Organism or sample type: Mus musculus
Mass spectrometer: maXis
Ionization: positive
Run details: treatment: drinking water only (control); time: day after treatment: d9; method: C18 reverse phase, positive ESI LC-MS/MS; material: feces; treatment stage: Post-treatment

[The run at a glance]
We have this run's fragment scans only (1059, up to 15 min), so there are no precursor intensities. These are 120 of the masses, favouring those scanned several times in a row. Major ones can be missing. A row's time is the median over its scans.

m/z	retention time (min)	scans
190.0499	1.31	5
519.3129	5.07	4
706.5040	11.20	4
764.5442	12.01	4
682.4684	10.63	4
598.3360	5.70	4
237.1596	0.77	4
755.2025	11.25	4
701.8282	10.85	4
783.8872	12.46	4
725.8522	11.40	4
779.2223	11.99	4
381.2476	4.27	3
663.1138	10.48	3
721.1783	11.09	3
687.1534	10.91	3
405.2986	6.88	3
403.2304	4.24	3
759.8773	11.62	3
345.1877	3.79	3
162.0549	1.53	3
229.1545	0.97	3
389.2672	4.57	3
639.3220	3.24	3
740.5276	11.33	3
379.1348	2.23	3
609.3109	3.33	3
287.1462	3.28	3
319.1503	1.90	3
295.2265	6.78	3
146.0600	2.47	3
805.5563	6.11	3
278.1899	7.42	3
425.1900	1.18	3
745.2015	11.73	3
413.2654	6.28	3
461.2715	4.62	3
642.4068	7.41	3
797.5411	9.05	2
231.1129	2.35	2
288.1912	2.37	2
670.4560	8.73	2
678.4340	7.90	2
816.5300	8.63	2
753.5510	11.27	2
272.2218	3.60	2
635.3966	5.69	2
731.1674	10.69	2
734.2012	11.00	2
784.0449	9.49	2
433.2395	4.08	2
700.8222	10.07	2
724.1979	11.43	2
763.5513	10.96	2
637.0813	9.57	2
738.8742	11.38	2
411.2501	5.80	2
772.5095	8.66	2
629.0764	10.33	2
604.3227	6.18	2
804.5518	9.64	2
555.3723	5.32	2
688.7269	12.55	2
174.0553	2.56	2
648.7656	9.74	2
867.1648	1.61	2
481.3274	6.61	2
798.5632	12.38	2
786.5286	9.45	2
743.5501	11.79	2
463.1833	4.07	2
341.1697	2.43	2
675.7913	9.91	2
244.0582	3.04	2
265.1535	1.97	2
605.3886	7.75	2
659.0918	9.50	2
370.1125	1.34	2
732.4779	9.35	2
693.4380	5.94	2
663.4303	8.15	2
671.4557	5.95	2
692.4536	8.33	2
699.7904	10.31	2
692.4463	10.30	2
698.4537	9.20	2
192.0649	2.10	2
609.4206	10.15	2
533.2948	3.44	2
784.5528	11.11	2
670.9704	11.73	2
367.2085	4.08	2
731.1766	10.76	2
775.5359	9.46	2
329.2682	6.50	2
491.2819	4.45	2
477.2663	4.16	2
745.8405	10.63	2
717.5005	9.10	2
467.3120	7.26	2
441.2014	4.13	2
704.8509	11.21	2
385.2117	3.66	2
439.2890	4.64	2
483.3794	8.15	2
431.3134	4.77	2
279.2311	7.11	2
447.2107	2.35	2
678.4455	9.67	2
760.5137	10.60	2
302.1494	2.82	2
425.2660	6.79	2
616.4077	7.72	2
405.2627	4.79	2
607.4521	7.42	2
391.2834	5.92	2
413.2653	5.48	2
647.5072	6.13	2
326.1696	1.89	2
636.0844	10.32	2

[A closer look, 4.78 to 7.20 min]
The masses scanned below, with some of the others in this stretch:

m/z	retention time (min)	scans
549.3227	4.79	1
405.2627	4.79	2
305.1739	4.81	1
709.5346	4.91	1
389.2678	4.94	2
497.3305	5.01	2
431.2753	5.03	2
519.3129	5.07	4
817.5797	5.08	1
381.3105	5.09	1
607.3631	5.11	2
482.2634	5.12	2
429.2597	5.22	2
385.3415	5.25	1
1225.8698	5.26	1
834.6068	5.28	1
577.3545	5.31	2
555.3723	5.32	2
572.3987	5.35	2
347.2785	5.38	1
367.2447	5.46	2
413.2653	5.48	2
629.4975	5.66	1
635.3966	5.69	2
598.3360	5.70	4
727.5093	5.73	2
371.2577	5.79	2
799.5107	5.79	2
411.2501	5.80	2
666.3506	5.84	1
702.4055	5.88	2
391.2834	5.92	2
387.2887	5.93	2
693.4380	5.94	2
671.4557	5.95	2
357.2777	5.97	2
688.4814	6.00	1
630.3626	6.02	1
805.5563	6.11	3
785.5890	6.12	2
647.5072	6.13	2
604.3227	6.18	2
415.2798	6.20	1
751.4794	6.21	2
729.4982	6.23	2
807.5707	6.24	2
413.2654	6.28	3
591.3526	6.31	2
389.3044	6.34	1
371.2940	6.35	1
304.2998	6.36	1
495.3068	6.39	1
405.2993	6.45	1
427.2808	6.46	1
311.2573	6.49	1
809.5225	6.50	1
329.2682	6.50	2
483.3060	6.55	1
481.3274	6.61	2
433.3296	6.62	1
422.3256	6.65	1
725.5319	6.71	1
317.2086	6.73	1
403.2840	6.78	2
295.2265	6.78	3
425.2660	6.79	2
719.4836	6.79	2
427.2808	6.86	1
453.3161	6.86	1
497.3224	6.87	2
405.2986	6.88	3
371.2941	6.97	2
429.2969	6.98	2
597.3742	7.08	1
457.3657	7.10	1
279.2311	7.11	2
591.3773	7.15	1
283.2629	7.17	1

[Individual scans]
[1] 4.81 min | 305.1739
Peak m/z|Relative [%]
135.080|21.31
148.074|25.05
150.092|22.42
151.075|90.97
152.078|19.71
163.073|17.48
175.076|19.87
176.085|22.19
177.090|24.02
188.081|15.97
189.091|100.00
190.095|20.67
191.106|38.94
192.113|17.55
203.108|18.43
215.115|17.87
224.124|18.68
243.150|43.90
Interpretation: Ion formula C18H25O4+; adduct and structure open.
Peak formulas, by exact mass: 135.080 C9H11O+; 151.075 C9H11O2+; 175.076 C11H11O2+; 177.090 C11H13O2+; 189.091 C12H13O2+; 191.106 C12H15O2+; 192.113 C12H16O2+•

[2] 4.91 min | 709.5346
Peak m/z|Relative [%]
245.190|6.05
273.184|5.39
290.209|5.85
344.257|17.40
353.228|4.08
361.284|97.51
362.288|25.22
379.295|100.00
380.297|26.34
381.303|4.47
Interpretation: Formula candidates: C40H73N2O8+ 0.17.

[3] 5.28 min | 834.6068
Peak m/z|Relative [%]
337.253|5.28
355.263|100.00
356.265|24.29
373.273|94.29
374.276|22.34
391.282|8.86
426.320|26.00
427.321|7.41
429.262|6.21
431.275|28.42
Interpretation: Ion formula C48H84NO10+; adduct and structure open.
Peak formulas, by exact mass: 337.253 C24H33O+; 355.263 C24H35O2+; 373.273 C24H37O3+; 391.282 C24H39O4+; 426.320 C24H44NO5+; 429.262 C26H37O5+; 431.275 C33H35+

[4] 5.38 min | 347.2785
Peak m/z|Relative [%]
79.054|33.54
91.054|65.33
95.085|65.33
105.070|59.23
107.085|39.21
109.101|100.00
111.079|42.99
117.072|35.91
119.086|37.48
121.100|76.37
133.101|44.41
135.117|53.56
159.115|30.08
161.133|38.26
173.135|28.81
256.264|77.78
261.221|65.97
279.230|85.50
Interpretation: C19H39O5+; most likely C19H38O5 as [M+H]+. No structure assigned. Likely class: Fatty Acyls.
Peak formulas, by exact mass: 79.054 C6H7+; 91.054 C7H7+; 95.085 C7H11+; 105.070 C8H9+; 107.085 C8H11+; 109.101 C8H13+; 111.079 C7H11O+; 119.086 C9H11+; 121.100 C9H13+; 133.101 C10H13+; 135.117 C10H15+; 161.133 C12H17+; 261.221 C18H29O+; 279.230 C18H31O2+

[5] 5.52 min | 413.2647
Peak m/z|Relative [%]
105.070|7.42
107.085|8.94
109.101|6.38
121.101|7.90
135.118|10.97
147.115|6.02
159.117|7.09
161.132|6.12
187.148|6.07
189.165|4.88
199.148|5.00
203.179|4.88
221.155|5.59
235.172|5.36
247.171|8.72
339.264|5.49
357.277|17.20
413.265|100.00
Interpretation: Ion formula C24H38NaO4+; adduct and structure open. Likely class: Steroids and steroid derivatives.
Peak formulas, by exact mass: 105.070 C8H9+; 107.085 C8H11+; 109.101 C8H13+; 121.101 C9H13+; 135.118 C10H15+; 159.117 C12H15+; 161.132 C12H17+; 187.148 C14H19+; 199.148 C15H19+; 203.179 C15H23+; 339.264 C22H36NaO+; 413.265 C24H38NaO4+ (precursor)

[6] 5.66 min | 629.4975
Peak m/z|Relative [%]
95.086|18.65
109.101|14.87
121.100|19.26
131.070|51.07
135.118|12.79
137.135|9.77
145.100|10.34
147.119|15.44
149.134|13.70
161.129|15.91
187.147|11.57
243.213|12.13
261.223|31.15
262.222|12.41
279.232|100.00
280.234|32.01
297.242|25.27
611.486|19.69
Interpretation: Tentative composition C36H69O8+.
Peak formulas, by exact mass: 95.086 C7H11+; 109.101 C8H13+; 121.100 C9H13+; 131.070 C6H11O3+; 145.100 C11H13+; 187.147 C14H19+; 279.232 C18H31O2+; 297.242 C18H33O3+; 611.486 C36H67O7+

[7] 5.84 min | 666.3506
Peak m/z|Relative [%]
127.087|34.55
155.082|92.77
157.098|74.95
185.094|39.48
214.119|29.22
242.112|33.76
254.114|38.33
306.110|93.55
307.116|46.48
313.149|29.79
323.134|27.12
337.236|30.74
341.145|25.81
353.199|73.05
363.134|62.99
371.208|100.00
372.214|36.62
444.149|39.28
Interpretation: Small ions: 127.087 C6H11N2O+.

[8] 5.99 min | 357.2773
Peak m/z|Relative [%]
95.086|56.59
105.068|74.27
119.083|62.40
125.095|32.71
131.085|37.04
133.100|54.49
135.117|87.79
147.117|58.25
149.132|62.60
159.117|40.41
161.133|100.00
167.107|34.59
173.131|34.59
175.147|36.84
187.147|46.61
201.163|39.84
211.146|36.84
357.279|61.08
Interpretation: Ion formula C24H37O2+; adduct and structure open.
Peak formulas, by exact mass: 95.086 C7H11+; 125.095 C8H13O+; 131.085 C10H11+; 135.117 C10H15+; 147.117 C11H15+; 149.132 C11H17+; 159.117 C12H15+; 161.133 C12H17+; 167.107 C10H15O2+; 173.131 C13H17+; 175.147 C13H19+; 187.147 C14H19+; 201.163 C15H21+; 357.279 C24H37O2+ (precursor)

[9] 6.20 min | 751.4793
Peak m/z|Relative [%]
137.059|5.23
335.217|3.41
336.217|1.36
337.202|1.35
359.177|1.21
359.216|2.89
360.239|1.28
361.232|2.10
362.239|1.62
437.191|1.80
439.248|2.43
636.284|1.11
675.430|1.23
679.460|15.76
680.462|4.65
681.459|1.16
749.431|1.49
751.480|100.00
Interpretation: Tentative composition C36H72NaO14+. This ion alone may not settle the call.
Peak formulas, by exact mass: 137.059 C8H9O2+; 337.202 C19H29O5+; 751.480 C36H72NaO14+ (precursor)

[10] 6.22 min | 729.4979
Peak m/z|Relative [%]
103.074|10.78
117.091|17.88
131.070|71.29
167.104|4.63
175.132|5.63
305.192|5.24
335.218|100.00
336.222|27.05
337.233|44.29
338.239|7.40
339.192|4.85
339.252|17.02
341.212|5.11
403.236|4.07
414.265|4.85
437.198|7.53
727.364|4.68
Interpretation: Tentative composition C36H73O14+.
Peak formulas, by exact mass: 117.091 C6H13O2+; 131.070 C6H11O3+; 175.132 C9H19O3+; 335.218 C20H31O4+; 339.252 C20H35O4+; 341.212 C22H29O3+
Structure candidates for C36H72O14 [M+H]+, most likely first: CC(O)COC(C)COC(C)COC(C)COC(C)COC(C)COC(C)COC(C)COC(C)COC(C)COC(C)COCCC(=O)O 17%; CC(O)COC(C)COC(C)COC(C)COC(C)COC(C)COC(C)COC(C)COC(C)COC(C)COC(C)COC(C)C(=O)O (in silico) 11%; none of these 72%

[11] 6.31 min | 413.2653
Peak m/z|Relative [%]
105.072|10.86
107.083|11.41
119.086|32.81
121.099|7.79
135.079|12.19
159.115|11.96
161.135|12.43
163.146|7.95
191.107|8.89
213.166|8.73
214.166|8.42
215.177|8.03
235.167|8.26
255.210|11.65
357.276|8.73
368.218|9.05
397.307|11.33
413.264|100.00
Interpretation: Tentative composition C24H38NaO4+.
Peak formulas, by exact mass: 119.086 C9H11+; 135.079 C7H12NaO+; 191.107 C12H15O2+; 255.210 C19H27+; 413.264 C24H38NaO4+ (precursor)
Structure candidates for C24H38O4 [M+Na]+, most likely first: Apocholic acid, CC(CCC(=O)O)C1CCC2=C3CCC4CC(O)CCC4(C)C3CC(O)C21C 27%; none of these 73%

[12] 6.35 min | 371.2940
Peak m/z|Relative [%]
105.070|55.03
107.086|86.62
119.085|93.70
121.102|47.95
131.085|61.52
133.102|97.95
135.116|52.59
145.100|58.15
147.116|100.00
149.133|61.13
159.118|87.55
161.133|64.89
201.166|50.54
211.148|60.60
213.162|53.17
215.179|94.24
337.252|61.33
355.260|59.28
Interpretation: [M+H-2H2O]+ of C25H42O4; a weak lead is Methyl Deoxycholate, COC(=O)CCC(C)C1CCC2C3CCC4CC(O)CCC4(C)C3CC(O)C12C or something close to it. Likely class: Steroids and steroid derivatives.
Peak formulas, by exact mass: 105.070 C8H9+; 107.086 C8H11+; 119.085 C9H11+; 131.085 C10H11+; 133.102 C10H13+; 135.116 C10H15+; 145.100 C11H13+; 147.116 C11H15+; 149.133 C11H17+; 211.148 C16H19+; 215.179 C16H23+; 337.252 C24H33O+; 355.260 C24H35O2+
Structure candidates, most likely first: Methyl Deoxycholate, COC(=O)CCC(C)C1CCC2C3CCC4CC(O)CCC4(C)C3CC(O)C12C as [M+H-2H2O]+ 7%; COC1CCC2(C)C(CCC3C2CC(O)C2(C)C(C(C)CCC(=O)O)CCC32)C1 as [M+H-2H2O]+ 7%; COC(=O)CCC(C)C1CCC2C3CCC4C=CCCC4(C)C3CC(O)C12C as [M+H-H2O]+ 5%; COC1CC2C(CCC3CC(O)CCC32C)C2CCC(C(C)CCC(=O)O)C12C as [M+H-2H2O]+ 4%; CC1CC2CC(O)CCC2(C)C2CC(O)C3(C)C(C(C)CCC(=O)O)CCC3C12 as [M+H-2H2O]+ 3%; none of these 74%

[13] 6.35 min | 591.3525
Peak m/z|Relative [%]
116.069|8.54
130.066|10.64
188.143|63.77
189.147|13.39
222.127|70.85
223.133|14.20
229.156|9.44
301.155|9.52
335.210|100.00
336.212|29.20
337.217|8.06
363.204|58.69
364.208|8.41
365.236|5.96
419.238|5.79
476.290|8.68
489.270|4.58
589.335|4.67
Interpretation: Tentative composition C34H47N4O5+.
Peak formulas, by exact mass: 130.066 C9H8N+; 188.143 C13H18N+; 222.127 C16H16N+; 301.155 C17H21N2O3+; 335.210 C22H27N2O+; 419.238 C31H31O+; 476.290 C29H38N3O3+

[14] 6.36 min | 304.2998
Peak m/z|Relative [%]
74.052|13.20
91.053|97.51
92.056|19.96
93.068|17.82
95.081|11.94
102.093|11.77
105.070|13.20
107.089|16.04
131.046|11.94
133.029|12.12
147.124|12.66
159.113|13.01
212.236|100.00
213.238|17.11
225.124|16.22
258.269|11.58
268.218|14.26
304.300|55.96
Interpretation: [M]+ of C21H38N; a weak lead is Benzododecinium, CCCCCCCCCCCC[N+](C)(C)Cc1ccccc1 or something close to it. Some main peaks are unassigned, so the spectrum may be mixed.

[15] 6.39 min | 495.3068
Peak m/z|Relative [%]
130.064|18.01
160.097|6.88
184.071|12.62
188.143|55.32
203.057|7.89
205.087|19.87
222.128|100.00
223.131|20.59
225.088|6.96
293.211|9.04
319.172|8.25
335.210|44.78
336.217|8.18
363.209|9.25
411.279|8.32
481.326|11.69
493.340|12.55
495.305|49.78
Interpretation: No confident match or formula.

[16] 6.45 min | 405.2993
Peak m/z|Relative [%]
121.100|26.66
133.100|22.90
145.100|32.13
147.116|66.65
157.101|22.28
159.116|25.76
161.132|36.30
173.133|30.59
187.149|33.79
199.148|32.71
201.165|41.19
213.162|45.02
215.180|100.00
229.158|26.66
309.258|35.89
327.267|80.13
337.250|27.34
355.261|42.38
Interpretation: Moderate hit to methyl (3alpha)-3-hydroxy-12-oxocholan-24-oate, C1CC(C(C)CCC(=O)OC)C2(C)C(=O)CC3C(CCC4CC(O)CCC43C)C12; C25H40O4 as [M+H]+. The formula is firmer than the structure. Class: Lipids and lipid-like molecules > Steroids and steroid derivatives.
Peak formulas, by exact mass: 121.100 C9H13+; 133.100 C10H13+; 145.100 C11H13+; 147.116 C11H15+; 157.101 C12H13+; 159.116 C12H15+; 161.132 C12H17+; 187.149 C14H19+; 199.148 C15H19+; 201.165 C15H21+; 213.162 C16H21+; 215.180 C16H23+; 229.158 C16H21O+; 309.258 C23H33+; 327.267 C23H35O+; 337.250 C24H33O+; 355.261 C24H35O2+

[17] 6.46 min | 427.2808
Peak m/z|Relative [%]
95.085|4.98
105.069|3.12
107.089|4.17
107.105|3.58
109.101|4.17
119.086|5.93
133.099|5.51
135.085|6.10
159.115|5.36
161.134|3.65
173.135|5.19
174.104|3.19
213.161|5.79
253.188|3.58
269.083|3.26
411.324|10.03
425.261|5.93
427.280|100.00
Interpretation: Appears at about the same time as scan 16, and the two masses fit one molecule, C25H40O4, as [M+H]+ there and [M+Na]+ here. That would make the ion C25H40NaO4+.

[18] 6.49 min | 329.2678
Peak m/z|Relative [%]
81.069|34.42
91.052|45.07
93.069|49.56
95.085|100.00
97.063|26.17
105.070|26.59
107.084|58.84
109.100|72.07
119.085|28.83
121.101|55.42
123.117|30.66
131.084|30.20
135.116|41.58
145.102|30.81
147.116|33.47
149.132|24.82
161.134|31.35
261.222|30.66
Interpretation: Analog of 8-hydroxy-8-(3-octyloxiran-2-yl)octanoic acid (CCCCCCCCC1OC1C(O)CCCCCCC(=O)O); mass difference +14.0157, +CH2. That gives C19H36O4 ([M+H]+). The formula is firmer than the structure.
Peak formulas, by exact mass: 81.069 C6H9+; 93.069 C7H9+; 95.085 C7H11+; 97.063 C6H9O+; 105.070 C8H9+; 107.084 C8H11+; 109.100 C8H13+; 119.085 C9H11+; 121.101 C9H13+; 123.117 C9H15+; 131.084 C10H11+; 135.116 C10H15+; 145.102 C11H13+; 147.116 C11H15+; 149.132 C11H17+; 261.222 C18H29O+

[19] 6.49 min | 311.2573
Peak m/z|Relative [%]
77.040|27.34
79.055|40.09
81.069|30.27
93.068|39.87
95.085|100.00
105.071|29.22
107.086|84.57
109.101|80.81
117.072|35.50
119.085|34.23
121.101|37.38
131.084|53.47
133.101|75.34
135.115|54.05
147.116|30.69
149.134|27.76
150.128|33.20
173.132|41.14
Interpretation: Ion formula C19H35O3+; adduct and structure open.
Peak formulas, by exact mass: 81.069 C6H9+; 95.085 C7H11+; 107.086 C8H11+; 109.101 C8H13+; 119.085 C9H11+; 121.101 C9H13+; 131.084 C10H11+; 133.101 C10H13+; 147.116 C11H15+

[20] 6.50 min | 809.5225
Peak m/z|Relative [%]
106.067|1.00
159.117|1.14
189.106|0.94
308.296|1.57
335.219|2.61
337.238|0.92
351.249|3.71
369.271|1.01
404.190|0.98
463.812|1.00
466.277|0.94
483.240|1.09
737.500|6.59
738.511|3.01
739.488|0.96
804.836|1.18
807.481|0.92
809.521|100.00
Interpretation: Small ions: 159.117 C12H15+.

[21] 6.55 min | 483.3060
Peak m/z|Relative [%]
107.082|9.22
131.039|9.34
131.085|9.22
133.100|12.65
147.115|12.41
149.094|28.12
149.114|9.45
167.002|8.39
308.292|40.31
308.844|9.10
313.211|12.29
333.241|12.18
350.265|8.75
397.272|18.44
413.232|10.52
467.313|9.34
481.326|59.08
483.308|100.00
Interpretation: Small ions: 133.100 C10H13+.

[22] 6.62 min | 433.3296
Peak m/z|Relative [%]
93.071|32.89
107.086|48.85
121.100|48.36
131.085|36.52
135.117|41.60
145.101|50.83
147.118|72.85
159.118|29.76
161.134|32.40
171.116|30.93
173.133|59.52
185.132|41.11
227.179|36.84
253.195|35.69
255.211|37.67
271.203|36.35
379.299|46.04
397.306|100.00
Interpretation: Ion formula C27H45O4+; adduct and structure open. Likely class: Steroids and steroid derivatives.
Peak formulas, by exact mass: 93.071 C7H9+; 107.086 C8H11+; 121.100 C9H13+; 131.085 C10H11+; 135.117 C10H15+; 145.101 C11H13+; 171.116 C13H15+; 173.133 C13H17+; 185.132 C14H17+; 227.179 C17H23+; 255.211 C19H27+; 271.203 C19H27O+; 379.299 C27H39O+; 397.306 C27H41O2+
Structure candidates, most likely first: 3beta,4beta-dihydroxycholest-5-en-26-oate, CC(CCCC(C)C1CCC2C3CC=C4C(O)C(O)CCC4(C)C3CCC12C)C(=O)O as [M+H]+ 5%; trihydroxycholestanoic acid, CC(CCCC(C)C1CCC2C3C(O)CC4CC(O)CCC4(C)C3CC(O)C12C)C(=O)O as [M+H-H2O]+ 4%; CC(CCCC(C)C1CC(O)C2C3C(O)CC4CC(O)CCC4(C)C3CCC12C)C(=O)O as [M+H-H2O]+ 3%; CC(CCCC(C)C1C(O)CC2C3C(O)CC4CC(O)CCC4(C)C3CCC21C)C(=O)O as [M+H-H2O]+ 3%; none of these 85%

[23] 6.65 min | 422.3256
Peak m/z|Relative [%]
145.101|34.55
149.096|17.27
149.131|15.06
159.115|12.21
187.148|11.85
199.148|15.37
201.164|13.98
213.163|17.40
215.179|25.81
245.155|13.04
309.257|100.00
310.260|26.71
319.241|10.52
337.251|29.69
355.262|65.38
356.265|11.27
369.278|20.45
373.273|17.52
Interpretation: Likely methyl (3alpha)-3-hydroxy-12-oxocholan-24-oate, COC(=O)CCC(C)C1CCC2C3CCC4CC(O)CCC4(C)C3CC(=O)C12C or a close isomer (C25H40O4, [M+NH4]+). Likely class: Steroids and steroid derivatives.
Peak formulas, by exact mass: 145.101 C11H13+; 149.096 C10H13O+; 149.131 C11H17+; 187.148 C14H19+; 199.148 C15H19+; 201.164 C15H21+; 213.163 C16H21+; 215.179 C16H23+; 309.257 C23H33+; 319.241 C24H31+; 337.251 C24H33O+; 355.262 C24H35O2+; 369.278 C25H37O2+; 373.273 C24H37O3+
Structure candidates for C25H40O4 [M+NH4]+, most likely first: methyl (3alpha)-3-hydroxy-12-oxocholan-24-oate, COC(=O)CCC(C)C1CCC2C3CCC4CC(O)CCC4(C)C3CC(=O)C12C 35%; COC1CCC2(C)C(CCC3C2CC(=O)C2(C)C(C(C)CCC(=O)O)CCC32)C1 9%; COC(=O)CCC(C)C1CCC2C3CCC4CCCCC4(C)C3C(O)C(=O)C12C 3%; none of these 53%

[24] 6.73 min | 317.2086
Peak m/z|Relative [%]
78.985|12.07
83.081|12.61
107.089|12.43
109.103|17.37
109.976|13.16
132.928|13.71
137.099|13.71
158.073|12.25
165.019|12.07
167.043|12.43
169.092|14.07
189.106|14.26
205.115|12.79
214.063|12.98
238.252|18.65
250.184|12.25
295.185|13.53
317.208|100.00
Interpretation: Tentative composition C18H30NaO3+. This scan alone may not settle the call. Some main peaks are unassigned, so the spectrum may be mixed.

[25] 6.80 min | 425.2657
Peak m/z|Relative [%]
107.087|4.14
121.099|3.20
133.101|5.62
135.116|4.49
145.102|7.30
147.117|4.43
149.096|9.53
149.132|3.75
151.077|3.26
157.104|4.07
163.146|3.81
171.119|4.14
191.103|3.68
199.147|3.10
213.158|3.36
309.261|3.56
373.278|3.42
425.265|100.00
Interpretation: Tentative composition C25H38NaO4+. This scan alone may not settle the call.
Peak formulas, by exact mass: 133.101 C10H13+; 135.116 C10H15+; 147.117 C11H15+; 149.096 C10H13O+; 149.132 C11H17+; 191.103 C10H16NaO2+; 199.147 C15H19+; 425.265 C25H38NaO4+ (precursor)

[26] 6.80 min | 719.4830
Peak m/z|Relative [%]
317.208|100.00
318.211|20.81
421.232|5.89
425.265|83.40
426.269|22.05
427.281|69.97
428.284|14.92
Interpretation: Formula candidates: C40H67N2O9+ 0.10.

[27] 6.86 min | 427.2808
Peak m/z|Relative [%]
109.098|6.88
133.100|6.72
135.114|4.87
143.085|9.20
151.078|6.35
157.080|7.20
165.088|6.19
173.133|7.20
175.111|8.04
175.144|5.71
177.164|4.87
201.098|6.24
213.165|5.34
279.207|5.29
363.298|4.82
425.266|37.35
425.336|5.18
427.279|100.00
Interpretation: Ion formula C25H40NaO4+; adduct and structure open. This ion alone may not settle the call.

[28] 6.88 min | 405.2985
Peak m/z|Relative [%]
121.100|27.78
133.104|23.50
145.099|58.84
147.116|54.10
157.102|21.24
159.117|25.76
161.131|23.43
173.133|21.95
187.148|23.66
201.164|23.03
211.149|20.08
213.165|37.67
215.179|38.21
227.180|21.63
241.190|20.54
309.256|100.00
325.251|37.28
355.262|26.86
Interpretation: Tentatively methyl (3alpha)-3-hydroxy-12-oxocholan-24-oate, COC(=O)CCC(C)C1CCC2C3CCC4CC(O)CCC4(C)C3CC(=O)C12C (C25H40O4, [M+H]+).
Peak formulas, by exact mass: 121.100 C9H13+; 147.116 C11H15+; 157.102 C12H13+; 159.117 C12H15+; 161.131 C12H17+; 173.133 C13H17+; 187.148 C14H19+; 201.164 C15H21+; 211.149 C16H19+; 213.165 C16H21+; 215.179 C16H23+; 227.180 C17H23+; 309.256 C23H33+; 325.251 C23H33O+; 355.262 C24H35O2+
Structure candidates for C25H40O4 [M+H]+, most likely first: methyl (3alpha)-3-hydroxy-12-oxocholan-24-oate, COC(=O)CCC(C)C1CCC2C3CCC4CC(O)CCC4(C)C3CC(=O)C12C 58%; 7b-Hydroxy-3-oxo-5b-cholan-24-oate, COC(=O)CCC(C)C1CCC2C3C(O)CC4CC(=O)CCC4(C)C3CCC12C 7%; COC(=O)CCC(C)C1CCC2C3CCC4CCCCC4(C)C3C(O)C(=O)C12C 7%; COC1CCC2(C)C(CCC3C2CC(=O)C2(C)C(C(C)CCC(=O)O)CCC32)C1 3%; none of these 25%

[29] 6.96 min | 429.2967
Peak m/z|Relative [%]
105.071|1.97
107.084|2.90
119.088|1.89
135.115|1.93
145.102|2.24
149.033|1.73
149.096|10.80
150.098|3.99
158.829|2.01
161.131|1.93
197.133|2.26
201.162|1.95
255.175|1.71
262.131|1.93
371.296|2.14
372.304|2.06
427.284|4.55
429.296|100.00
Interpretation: Tentative composition C27H41O4+. This scan alone may not settle the call.

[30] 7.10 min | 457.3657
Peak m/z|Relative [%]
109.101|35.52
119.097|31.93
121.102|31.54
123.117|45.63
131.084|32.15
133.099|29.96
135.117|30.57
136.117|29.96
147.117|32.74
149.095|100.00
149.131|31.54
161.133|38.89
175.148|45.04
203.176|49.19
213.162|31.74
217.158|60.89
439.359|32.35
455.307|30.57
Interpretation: Ion formula C30H49O3+; adduct and structure open.
Peak formulas, by exact mass: 109.101 C8H13+; 123.117 C9H15+; 135.117 C10H15+; 147.117 C11H15+; 149.095 C10H13O+; 149.131 C11H17+; 175.148 C13H19+; 213.162 C16H21+; 217.158 C15H21O+; 439.359 C30H47O2+

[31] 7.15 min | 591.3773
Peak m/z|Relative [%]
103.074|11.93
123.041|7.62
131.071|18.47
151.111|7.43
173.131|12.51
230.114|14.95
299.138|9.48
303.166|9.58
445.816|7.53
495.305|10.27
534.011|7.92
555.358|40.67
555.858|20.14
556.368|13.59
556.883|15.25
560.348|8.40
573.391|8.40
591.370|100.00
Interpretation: Precursor loses 2 H2O to 555.358.

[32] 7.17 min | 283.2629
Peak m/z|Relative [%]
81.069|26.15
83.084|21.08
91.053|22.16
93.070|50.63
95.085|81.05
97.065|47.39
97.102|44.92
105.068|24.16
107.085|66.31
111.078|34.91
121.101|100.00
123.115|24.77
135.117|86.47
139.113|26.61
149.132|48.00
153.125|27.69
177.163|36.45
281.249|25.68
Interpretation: Ion formula C18H35O2+; adduct and structure open.
Peak formulas, by exact mass: 81.069 C6H9+; 83.084 C6H11+; 93.070 C7H9+; 95.085 C7H11+; 97.065 C6H9O+; 97.102 C7H13+; 107.085 C8H11+; 121.101 C9H13+; 135.117 C10H15+; 149.132 C11H17+

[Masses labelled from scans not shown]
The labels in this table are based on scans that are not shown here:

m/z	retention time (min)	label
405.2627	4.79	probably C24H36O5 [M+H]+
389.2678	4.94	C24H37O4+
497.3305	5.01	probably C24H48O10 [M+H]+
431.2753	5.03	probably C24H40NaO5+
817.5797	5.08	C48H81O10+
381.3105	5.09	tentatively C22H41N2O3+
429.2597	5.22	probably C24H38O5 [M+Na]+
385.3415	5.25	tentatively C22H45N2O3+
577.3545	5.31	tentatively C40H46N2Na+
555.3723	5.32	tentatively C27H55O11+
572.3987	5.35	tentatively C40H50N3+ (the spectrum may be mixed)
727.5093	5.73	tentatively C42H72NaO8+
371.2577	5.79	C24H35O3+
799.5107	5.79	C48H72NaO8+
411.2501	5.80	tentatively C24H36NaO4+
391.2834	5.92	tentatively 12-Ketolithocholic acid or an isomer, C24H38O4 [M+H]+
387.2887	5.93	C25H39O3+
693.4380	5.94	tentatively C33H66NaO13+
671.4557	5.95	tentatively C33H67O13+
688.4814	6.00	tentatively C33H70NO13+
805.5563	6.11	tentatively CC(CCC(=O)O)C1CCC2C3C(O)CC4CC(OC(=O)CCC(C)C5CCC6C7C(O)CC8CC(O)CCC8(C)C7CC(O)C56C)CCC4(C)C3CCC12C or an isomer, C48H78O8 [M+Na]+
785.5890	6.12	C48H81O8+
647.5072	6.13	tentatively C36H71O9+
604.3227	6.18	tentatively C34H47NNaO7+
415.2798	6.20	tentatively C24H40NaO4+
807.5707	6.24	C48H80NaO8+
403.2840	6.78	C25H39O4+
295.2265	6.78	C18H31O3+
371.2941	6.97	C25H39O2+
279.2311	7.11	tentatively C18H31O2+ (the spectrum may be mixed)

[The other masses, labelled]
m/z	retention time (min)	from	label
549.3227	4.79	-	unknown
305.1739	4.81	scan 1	C18H25O4+
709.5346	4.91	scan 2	unknown
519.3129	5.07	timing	probably [M+Na]+ of the molecule that gives 497.3305 (C24H48O10)
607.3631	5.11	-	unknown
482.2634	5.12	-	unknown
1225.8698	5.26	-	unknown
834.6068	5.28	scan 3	C48H84NO10+
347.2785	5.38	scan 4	probably C19H38O5 [M+H]+
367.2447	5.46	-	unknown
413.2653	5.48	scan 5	C24H38NaO4+
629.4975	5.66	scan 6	tentatively C36H69O8+
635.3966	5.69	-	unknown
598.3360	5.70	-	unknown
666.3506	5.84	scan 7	unknown
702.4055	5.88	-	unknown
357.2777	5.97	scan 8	C24H37O2+
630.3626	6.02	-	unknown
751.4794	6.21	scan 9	tentatively C36H72NaO14+
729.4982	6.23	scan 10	tentatively C36H73O14+
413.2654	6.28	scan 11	tentatively C24H38NaO4+
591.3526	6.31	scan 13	tentatively C34H47N4O5+
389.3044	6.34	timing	probably [M+H-H2O]+ of the molecule that gives 371.2940 (tentatively Methyl Deoxycholate or an isomer)
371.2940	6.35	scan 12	tentatively Methyl Deoxycholate or an isomer, C25H42O4 [M+H-2H2O]+
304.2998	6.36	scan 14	tentatively Benzododecinium or an isomer, C21H38N [M]+ (the spectrum may be mixed), usually a lab contaminant
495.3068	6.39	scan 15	unknown
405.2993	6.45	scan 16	tentatively methyl (3alpha)-3-hydroxy-12-oxocholan-24-oate or an isomer, C25H40O4 [M+H]+
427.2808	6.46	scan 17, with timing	probably [M+Na]+ of the molecule that gives 405.2993 (C25H40O4)
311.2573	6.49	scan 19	C19H35O3+
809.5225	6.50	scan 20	unknown
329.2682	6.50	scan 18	probably C19H36O4 [M+H]+
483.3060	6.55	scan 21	unknown
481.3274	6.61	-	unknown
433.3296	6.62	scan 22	C27H45O4+
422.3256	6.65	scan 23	likely methyl (3alpha)-3-hydroxy-12-oxocholan-24-oate or an isomer, C25H40O4 [M+NH4]+
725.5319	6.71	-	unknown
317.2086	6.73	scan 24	tentatively C18H30NaO3+ (the spectrum may be mixed)
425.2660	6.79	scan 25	tentatively C25H38NaO4+
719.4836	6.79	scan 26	unknown
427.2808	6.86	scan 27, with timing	probably [M+Na]+ of the molecule that gives 405.2986 (C25H40O4)
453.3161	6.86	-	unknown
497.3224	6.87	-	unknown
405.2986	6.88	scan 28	tentatively methyl (3alpha)-3-hydroxy-12-oxocholan-24-oate, C25H40O4 [M+H]+
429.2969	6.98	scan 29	tentatively C27H41O4+
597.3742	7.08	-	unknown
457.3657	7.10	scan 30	C30H49O3+
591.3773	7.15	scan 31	unknown
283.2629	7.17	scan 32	C18H35O2+

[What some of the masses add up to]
- At 5.01 min, 2 masses probably come from one molecule, C24H48O10: 497.3305 [M+H]+ and 519.3129 [M+Na]+.
- At 6.35 min, 2 masses probably come from one molecule, tentatively Methyl Deoxycholate or an isomer (C25H42O4): 371.2940 [M+H-2H2O]+ and 389.3044 [M+H-H2O]+.
- At 6.45 min, 2 masses probably come from one molecule, tentatively methyl (3alpha)-3-hydroxy-12-oxocholan-24-oate or an isomer (C25H40O4): 405.2993 [M+H]+ and 427.2808 [M+Na]+.
- At 6.88 min, 2 masses probably come from one molecule, tentatively methyl (3alpha)-3-hydroxy-12-oxocholan-24-oate (C25H40O4): 405.2986 [M+H]+ and 427.2808 [M+Na]+.